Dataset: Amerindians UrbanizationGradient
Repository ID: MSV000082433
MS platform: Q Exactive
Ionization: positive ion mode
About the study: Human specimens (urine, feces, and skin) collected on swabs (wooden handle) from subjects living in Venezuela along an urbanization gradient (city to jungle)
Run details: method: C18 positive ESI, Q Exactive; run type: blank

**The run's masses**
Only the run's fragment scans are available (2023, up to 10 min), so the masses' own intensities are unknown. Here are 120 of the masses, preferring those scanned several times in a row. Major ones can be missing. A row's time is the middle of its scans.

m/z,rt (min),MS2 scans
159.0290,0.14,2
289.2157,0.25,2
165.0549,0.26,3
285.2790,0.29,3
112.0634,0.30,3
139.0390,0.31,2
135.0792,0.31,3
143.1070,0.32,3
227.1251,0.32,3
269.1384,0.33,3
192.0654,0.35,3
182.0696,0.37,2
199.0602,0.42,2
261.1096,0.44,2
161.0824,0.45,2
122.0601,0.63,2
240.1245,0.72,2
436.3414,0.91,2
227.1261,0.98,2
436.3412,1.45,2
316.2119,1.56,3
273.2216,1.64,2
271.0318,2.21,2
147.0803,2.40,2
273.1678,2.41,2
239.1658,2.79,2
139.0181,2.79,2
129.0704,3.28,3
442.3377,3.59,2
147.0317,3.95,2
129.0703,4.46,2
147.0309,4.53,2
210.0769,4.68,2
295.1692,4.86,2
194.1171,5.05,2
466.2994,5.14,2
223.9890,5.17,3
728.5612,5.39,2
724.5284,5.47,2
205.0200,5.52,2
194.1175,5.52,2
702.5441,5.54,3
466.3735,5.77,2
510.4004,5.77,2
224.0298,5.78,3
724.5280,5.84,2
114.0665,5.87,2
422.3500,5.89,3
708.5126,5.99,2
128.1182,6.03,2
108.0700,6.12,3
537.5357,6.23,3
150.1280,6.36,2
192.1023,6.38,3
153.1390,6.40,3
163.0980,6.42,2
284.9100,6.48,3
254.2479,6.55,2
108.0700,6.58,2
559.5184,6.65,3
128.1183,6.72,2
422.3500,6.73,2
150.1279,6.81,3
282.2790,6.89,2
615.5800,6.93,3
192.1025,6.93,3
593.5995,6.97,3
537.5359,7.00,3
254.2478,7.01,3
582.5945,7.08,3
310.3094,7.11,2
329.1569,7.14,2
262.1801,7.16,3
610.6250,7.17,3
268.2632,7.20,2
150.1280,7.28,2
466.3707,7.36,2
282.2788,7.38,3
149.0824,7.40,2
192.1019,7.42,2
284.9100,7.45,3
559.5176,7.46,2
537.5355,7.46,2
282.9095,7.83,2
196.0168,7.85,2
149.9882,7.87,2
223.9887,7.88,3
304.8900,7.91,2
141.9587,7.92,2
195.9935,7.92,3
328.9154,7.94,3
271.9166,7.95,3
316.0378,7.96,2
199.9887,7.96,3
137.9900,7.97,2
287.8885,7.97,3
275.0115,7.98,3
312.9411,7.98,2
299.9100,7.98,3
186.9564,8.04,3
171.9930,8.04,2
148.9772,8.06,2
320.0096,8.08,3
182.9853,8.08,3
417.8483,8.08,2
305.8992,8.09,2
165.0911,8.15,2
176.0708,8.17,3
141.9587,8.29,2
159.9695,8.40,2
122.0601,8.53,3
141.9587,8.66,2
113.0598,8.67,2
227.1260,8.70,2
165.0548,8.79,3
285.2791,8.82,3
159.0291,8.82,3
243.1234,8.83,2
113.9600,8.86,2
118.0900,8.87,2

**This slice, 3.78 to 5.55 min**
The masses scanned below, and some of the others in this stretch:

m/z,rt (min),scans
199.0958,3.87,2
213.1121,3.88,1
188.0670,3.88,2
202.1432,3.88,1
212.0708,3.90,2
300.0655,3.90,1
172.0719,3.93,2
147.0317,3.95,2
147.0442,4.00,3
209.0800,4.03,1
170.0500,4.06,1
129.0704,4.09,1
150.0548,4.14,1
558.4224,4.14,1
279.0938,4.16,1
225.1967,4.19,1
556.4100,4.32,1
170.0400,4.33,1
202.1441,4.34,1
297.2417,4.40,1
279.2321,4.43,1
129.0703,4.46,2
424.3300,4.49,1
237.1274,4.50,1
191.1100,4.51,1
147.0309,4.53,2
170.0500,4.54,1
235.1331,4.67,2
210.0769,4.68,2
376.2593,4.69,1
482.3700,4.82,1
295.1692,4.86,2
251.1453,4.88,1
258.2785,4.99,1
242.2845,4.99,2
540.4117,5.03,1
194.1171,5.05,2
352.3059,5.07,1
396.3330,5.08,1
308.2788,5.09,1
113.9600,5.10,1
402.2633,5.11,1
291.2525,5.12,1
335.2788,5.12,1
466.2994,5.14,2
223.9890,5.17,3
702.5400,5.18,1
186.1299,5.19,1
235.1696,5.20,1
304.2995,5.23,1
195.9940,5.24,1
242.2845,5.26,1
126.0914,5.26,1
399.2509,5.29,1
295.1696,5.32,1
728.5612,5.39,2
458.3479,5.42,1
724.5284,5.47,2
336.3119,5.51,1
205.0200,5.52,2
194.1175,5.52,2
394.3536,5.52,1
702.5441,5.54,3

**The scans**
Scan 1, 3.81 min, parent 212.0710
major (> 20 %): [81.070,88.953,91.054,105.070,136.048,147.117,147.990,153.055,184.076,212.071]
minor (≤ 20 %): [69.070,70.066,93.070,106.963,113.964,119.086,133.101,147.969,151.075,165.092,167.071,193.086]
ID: Neutral losses: CO to 184.076. Fragments with one fitting formula: 133.101 C10H13+, 91.054 C7H7+, 70.066 C4H8N+. Commonly read as 91.054 (benzyl or tropylium), 70.066 (proline immonium), though other structures fit.

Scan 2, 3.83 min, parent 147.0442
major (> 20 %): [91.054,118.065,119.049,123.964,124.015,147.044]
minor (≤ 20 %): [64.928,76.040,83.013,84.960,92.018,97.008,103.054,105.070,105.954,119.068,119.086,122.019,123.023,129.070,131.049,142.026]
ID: The ion is C9H7O2+. Some main peaks are unassigned, so the spectrum may be mixed.

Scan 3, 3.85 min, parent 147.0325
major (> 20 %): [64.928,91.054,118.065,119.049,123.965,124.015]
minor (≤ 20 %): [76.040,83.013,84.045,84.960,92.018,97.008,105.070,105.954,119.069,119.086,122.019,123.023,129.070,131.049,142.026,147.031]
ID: Not annotated.

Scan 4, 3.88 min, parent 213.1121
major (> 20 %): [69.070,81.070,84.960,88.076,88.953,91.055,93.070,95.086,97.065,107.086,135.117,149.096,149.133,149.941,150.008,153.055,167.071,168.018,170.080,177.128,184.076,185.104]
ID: Neutral losses: C2H6O to 167.071, CH2O2 + H2O to 149.096, C5H8O4 to 81.070. Fragments with one fitting formula: 153.055 C8H9O3+, 149.096 C10H13O+, 135.117 C10H15+, 107.086 C8H11+, 97.065 C6H9O+, 95.086 C7H11+, 93.070 C7H9+, 91.055 C7H7+, 88.076 C4H10NO+, 81.070 C6H9+, 69.070 C5H9+. Commonly read as 91.055 (benzyl or tropylium), though other structures fit.

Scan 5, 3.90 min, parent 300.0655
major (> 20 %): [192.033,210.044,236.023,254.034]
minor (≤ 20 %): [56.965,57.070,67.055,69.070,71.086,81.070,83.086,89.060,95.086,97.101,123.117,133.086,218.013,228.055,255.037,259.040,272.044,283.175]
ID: Fragments with one fitting formula: 95.086 C7H11+, 89.060 C4H9O2+, 81.070 C6H9+, 71.086 C5H11+.

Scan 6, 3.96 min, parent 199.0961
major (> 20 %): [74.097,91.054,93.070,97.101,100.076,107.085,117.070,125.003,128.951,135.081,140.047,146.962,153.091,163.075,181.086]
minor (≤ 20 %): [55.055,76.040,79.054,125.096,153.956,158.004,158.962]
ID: C10H15O4+; most likely C10H14O4 as [M+H]+. No structure assigned.
Fragment ions: 55.055 = C4H7+ | 79.054 = C6H7+ | 91.054 = C7H7+ | 93.070 = C7H9+ | 97.101 = C7H13+ | 107.085 = C8H11+ (C2H4O4 lost) | 117.070 = C9H9+ | 125.096 = C8H13O+ (C2H2O3 lost) | 135.081 = C9H11O+ (CH2O2 + H2O lost) | 140.047 = C7H8O3+• | 153.091 = C9H13O2+ (CH2O2 lost) | 163.075 = C10H11O2+ (2 H2O lost) | 181.086 = C10H13O3+ (H2O lost)

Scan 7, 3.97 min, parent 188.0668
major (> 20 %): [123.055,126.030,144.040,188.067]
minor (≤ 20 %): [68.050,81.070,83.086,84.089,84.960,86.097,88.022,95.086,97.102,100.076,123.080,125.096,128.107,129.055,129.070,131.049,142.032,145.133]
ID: The ion is C6H10N3O4+.

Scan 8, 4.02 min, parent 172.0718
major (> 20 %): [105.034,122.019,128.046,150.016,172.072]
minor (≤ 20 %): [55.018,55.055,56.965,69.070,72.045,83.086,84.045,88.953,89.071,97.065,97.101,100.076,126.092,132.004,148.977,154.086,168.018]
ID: Tentatively Metronidazole, Cc1ncc([N+](=O)[O-])n1CCO (C6H9N3O3, [M+H]+).
Fragment ions: 55.018 = C3H3O+ | 55.055 = C4H7+ | 69.070 = C5H9+ | 72.045 = C3H6NO+ | 84.045 = C4H6NO+ (C2H4N2O2 lost) | 89.071 = C3H9N2O+ (C3HNO2 lost) | 100.076 = C5H10NO+ (CN2O2 lost) | 128.046 = C4H6N3O2+ (C2H4O lost) | 172.072 = C6H10N3O3+ (precursor)
Structure candidates for C6H9N3O3 [M+H]+, most likely first: Metronidazole, Cc1ncc([N+](=O)[O-])n1CCO (65%) | not listed (35%)

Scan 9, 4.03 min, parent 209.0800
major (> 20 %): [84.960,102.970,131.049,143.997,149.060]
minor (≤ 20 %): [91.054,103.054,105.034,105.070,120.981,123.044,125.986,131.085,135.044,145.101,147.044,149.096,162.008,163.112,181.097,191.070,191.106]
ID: Best ion formula, uncertain: C11H13O4+. The call may need more than this one scan. Some main peaks are unassigned, so the spectrum may be mixed.

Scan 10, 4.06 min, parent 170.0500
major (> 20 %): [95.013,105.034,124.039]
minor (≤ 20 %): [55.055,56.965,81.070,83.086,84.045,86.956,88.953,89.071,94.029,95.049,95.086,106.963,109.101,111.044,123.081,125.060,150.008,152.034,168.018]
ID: Fragments with one fitting formula: 123.081 C8H11O+, 94.029 C5H4NO+.

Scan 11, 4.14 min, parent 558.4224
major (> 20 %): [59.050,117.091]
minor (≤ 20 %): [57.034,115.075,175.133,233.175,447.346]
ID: C27H56O10, seen as [M+NH4]+; assigned to PPG (9), CC(O)COC(C)COC(C)COC(C)COC(C)COC(C)COC(C)COC(C)COC(C)CO.
Fragment ions: 57.034 = C3H5O+ | 59.050 = C3H7O+ | 117.091 = C6H13O2+ | 175.133 = C9H19O3+ | 233.175 = C12H25O4+
Structure candidates for C27H56O10 [M+NH4]+, most likely first: PPG (9), CC(O)COC(C)COC(C)COC(C)COC(C)COC(C)COC(C)COC(C)COC(C)CO (97%) | not listed (3%)

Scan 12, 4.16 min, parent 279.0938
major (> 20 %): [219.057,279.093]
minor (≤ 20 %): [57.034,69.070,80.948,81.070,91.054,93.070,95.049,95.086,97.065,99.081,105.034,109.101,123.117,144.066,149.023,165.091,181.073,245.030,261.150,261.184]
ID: Best ion formula, uncertain: C18H16OP+. A better scan would help confirm this.

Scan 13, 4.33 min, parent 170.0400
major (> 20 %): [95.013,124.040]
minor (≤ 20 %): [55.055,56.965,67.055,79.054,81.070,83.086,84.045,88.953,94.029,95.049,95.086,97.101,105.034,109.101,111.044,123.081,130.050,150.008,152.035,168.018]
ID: Fragments with one fitting formula: 95.013 C5H3O2+, 94.029 C5H4NO+, 84.045 C4H6NO+.

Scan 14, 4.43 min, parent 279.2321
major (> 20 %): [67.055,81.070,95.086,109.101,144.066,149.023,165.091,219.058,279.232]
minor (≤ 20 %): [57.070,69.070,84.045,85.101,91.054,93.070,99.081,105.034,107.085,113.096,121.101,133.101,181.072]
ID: The ion is C18H31O2+.
Fragment ions: 57.070 = C4H9+ | 67.055 = C5H7+ | 69.070 = C5H9+ | 81.070 = C6H9+ | 85.101 = C6H13+ | 91.054 = C7H7+ | 93.070 = C7H9+ | 95.086 = C7H11+ | 99.081 = C6H11O+ | 105.034 = C7H5O+ | 107.085 = C8H11+ | 109.101 = C8H13+ | 113.096 = C7H13O+ | 121.101 = C9H13+ | 133.101 = C10H13+ | 165.091 = C10H13O2+ | 279.232 = C18H31O2+ (precursor)

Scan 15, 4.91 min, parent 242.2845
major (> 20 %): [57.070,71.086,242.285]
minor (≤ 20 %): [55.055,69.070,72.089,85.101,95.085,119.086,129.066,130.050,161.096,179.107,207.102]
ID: The ion is C16H36N+.
Fragment ions: 57.070 = C4H9+ | 71.086 = C5H11+ | 85.101 = C6H13+ | 242.285 = C16H36N+ (precursor)

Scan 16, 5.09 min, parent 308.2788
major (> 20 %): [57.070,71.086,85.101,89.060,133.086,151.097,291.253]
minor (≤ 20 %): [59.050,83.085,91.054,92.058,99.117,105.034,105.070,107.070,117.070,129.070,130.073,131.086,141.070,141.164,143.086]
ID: C16H38NO4+; most likely C16H34O4 as [M+NH4]+. No structure assigned.
Fragment ions: 57.070 = C4H9+ | 59.050 = C3H7O+ | 71.086 = C5H11+ | 83.085 = C6H11+ | 85.101 = C6H13+ | 91.054 = C7H7+ | 99.117 = C7H15+ | 107.070 = C4H11O3+ | 151.097 = C6H15O4+ | 291.253 = C16H35O4+ (NH3 lost)
Structure candidates for C16H34O4 [M+NH4]+, most likely first: 2-[2-(2-decoxyethoxy)ethoxy]ethanol, CCCCCCCCCCOCCOCCOCCO (49%) | 2-[2-[2-(8-methylnonoxy)ethoxy]ethoxy]ethanol, CC(C)CCCCCCCOCCOCCOCCO (14%) | 2-[2-[2-(3-methylnonoxy)ethoxy]ethoxy]ethanol, CCCCCCC(C)CCOCCOCCOCCO (6%) | 2-[2-[2-(7-methylnonoxy)ethoxy]ethoxy]ethanol, CCC(C)CCCCCCOCCOCCOCCO (4%) | not listed (27%)

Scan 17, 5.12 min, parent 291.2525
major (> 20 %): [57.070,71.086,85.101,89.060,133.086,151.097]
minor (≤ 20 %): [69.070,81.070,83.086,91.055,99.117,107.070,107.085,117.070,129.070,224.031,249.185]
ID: Comes out with scan 16, and together they fit one molecule, C16H34O4, as [M+NH4]+ there and [M+H]+ here. [M+H]+ of C16H34O4; a weak lead is 2-[2-(2-decoxyethoxy)ethoxy]ethanol, CCCCCCCCCCOCCOCCOCCO or something close to it.
Fragment ions: 57.070 = C4H9+ | 71.086 = C5H11+ | 85.101 = C6H13+ | 91.055 = C7H7+ | 107.070 = C4H11O3+ | 151.097 = C6H15O4+

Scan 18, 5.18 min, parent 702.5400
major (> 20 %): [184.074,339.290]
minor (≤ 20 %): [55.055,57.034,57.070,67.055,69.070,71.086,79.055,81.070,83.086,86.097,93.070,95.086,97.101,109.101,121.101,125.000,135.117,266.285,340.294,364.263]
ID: The ion is C39H77NO7P+. Class: Glycerophospholipids.
Fragment ions: 55.055 = C4H7+ | 57.034 = C3H5O+ | 57.070 = C4H9+ | 67.055 = C5H7+ | 69.070 = C5H9+ | 71.086 = C5H11+ | 79.055 = C6H7+ | 81.070 = C6H9+ | 83.086 = C6H11+ | 86.097 = C5H12N+ | 93.070 = C7H9+ | 95.086 = C7H11+ | 97.101 = C7H13+ | 109.101 = C8H13+ | 121.101 = C9H13+ | 125.000 = C2H6O4P+ | 135.117 = C10H15+ | 184.074 = C5H15NO4P+ | 266.285 = C18H36N+ | 339.290 = C21H39O3+

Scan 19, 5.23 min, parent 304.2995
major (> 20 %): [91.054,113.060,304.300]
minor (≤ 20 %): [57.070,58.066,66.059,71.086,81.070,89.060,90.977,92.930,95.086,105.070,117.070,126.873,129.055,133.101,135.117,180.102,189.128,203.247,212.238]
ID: Benzododecinium, CCCCCCCCCCCC[N+](C)(C)Cc1ccccc1 or a close isomer (C21H38N, [M]+).
Fragment ions: 57.070 = C4H9+ | 58.066 = C3H8N+ | 71.086 = C5H11+ | 81.070 = C6H9+ | 91.054 = C7H7+ | 95.086 = C7H11+ | 117.070 = C9H9+ | 135.117 = C10H15+ | 212.238 = C14H30N+ (C7H8 lost) | 304.300 = C21H38N+ (precursor)

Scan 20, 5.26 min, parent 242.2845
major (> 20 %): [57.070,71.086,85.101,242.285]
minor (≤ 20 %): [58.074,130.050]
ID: The ion is C16H36N+.
Fragment ions: 57.070 = C4H9+ | 71.086 = C5H11+ | 85.101 = C6H13+ | 242.285 = C16H36N+ (precursor)

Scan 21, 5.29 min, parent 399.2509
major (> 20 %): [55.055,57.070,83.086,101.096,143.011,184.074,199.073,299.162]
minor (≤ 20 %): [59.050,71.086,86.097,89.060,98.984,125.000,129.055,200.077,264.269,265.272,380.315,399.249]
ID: C18H39O7P, seen as [M+H]+; assigned to Tri(butoxyethyl)phosphate, CCCCOCCOP(=O)(OCCOCCCC)OCCOCCCC.
Fragment ions: 55.055 = C4H7+ | 57.070 = C4H9+ | 59.050 = C3H7O+ | 71.086 = C5H11+ | 83.086 = C6H11+ | 98.984 = H4O4P+ | 101.096 = C6H13O+ | 125.000 = C2H6O4P+ | 143.011 = C2H8O5P+ | 199.073 = C6H16O5P+ | 299.162 = C12H28O6P+ | 399.249 = C18H40O7P+ (precursor)
Structure candidates for C18H39O7P [M+H]+, most likely first: Tri(butoxyethyl)phosphate, CCCCOCCOP(=O)(OCCOCCCC)OCCOCCCC (96%) | not listed (4%)

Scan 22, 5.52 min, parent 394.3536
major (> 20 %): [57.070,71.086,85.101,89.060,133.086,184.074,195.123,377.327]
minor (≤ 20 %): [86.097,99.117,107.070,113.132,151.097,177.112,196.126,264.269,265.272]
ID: C21H48NO5+; most likely C21H44O5 as [M+NH4]+. No structure assigned.
Fragment ions: 57.070 = C4H9+ | 71.086 = C5H11+ | 85.101 = C6H13+ | 107.070 = C4H11O3+ | 151.097 = C6H15O4+ | 195.123 = C8H19O5+ | 264.269 = C18H34N+ | 377.327 = C21H45O5+ (NH3 lost)

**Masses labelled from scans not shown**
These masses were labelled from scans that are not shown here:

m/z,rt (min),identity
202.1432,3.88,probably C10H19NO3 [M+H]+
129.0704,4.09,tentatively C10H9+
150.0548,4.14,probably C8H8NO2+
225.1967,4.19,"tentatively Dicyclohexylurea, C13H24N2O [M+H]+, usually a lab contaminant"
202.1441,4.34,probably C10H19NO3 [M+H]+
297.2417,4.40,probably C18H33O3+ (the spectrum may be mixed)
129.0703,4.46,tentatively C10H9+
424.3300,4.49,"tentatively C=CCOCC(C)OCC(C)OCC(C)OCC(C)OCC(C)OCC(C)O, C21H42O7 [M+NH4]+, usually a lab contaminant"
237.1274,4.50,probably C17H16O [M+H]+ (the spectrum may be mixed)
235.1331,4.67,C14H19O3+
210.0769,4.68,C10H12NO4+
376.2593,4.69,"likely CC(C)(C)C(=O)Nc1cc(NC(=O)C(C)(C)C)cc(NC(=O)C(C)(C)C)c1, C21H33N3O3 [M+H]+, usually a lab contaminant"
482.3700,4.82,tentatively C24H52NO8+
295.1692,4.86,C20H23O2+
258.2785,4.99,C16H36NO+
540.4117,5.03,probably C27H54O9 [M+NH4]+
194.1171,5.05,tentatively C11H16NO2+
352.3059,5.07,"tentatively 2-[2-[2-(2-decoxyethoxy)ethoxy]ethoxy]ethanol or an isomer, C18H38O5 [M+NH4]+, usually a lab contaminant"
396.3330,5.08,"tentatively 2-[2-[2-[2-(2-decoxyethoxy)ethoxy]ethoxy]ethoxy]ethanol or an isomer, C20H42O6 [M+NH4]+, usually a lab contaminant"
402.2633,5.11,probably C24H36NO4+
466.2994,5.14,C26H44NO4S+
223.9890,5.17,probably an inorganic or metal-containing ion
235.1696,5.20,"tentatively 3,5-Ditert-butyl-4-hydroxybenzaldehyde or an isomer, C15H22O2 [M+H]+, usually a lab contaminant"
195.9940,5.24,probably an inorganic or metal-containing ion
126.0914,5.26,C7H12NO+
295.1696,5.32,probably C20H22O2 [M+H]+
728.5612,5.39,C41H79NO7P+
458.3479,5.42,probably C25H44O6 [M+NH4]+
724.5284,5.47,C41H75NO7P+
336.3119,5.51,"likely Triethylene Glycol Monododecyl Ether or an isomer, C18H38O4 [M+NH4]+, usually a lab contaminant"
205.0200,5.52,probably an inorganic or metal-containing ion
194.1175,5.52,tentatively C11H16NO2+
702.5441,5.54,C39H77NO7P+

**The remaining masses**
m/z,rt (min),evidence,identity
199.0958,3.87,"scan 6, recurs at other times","probably C10H14O4 [M+H]+ (perhaps background, or a peak's tail)"
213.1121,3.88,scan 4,unassigned
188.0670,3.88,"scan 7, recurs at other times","probably C6H10N3O4+ (perhaps background, or a peak's tail)"
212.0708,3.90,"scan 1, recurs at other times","unassigned (perhaps background, or a peak's tail)"
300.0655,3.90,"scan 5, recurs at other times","unassigned (perhaps background, or a peak's tail)"
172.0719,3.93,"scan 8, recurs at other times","tentatively Metronidazole, C6H9N3O3 [M+H]+ (perhaps background, or a peak's tail)"
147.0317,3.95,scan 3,unassigned
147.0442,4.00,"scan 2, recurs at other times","probably C9H7O2+ (the spectrum may be mixed) (perhaps background, or a peak's tail)"
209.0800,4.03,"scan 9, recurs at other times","tentatively C11H13O4+ (the spectrum may be mixed) (perhaps background, or a peak's tail)"
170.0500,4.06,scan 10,unassigned
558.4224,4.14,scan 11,"PPG (9), C27H56O10 [M+NH4]+, usually a lab contaminant"
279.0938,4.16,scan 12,tentatively C18H16OP+
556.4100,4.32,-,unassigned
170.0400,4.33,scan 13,unassigned
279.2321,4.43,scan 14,C18H31O2+
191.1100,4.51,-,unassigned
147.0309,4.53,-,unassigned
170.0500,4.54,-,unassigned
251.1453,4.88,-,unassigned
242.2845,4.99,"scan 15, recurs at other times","C16H36N+ (perhaps background, or a peak's tail)"
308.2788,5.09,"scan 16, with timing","probably [M+NH4]+ of the molecule that gives 291.2525 (tentatively 2-[2-(2-decoxyethoxy)ethoxy]ethanol or an isomer), usually a lab contaminant"
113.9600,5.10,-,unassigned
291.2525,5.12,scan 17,"tentatively 2-[2-(2-decoxyethoxy)ethoxy]ethanol or an isomer, C16H34O4 [M+H]+, usually a lab contaminant"
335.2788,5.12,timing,"probably [M+H]+ of the molecule that gives 352.3059 (C18H38O5), usually a lab contaminant"
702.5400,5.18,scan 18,C39H77NO7P+
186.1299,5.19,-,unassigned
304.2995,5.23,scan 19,"Benzododecinium or an isomer, C21H38N [M]+, usually a lab contaminant"
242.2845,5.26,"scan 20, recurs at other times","C16H36N+ (perhaps background, or a peak's tail)"
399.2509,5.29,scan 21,"Tri(butoxyethyl)phosphate, C18H39O7P [M+H]+, usually a lab contaminant"
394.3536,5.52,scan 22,probably C21H44O5 [M+NH4]+

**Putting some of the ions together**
- At 5.07 min, 2 masses probably come from one molecule, tentatively 2-[2-[2-(2-decoxyethoxy)ethoxy]ethoxy]ethanol or an isomer (C18H38O5), usually a lab contaminant: 352.3059 [M+NH4]+ and 335.2788 [M+H]+.
- At 5.12 min, 2 masses probably come from one molecule, tentatively 2-[2-(2-decoxyethoxy)ethoxy]ethanol or an isomer (C16H34O4), usually a lab contaminant: 291.2525 [M+H]+ and 308.2788 [M+NH4]+.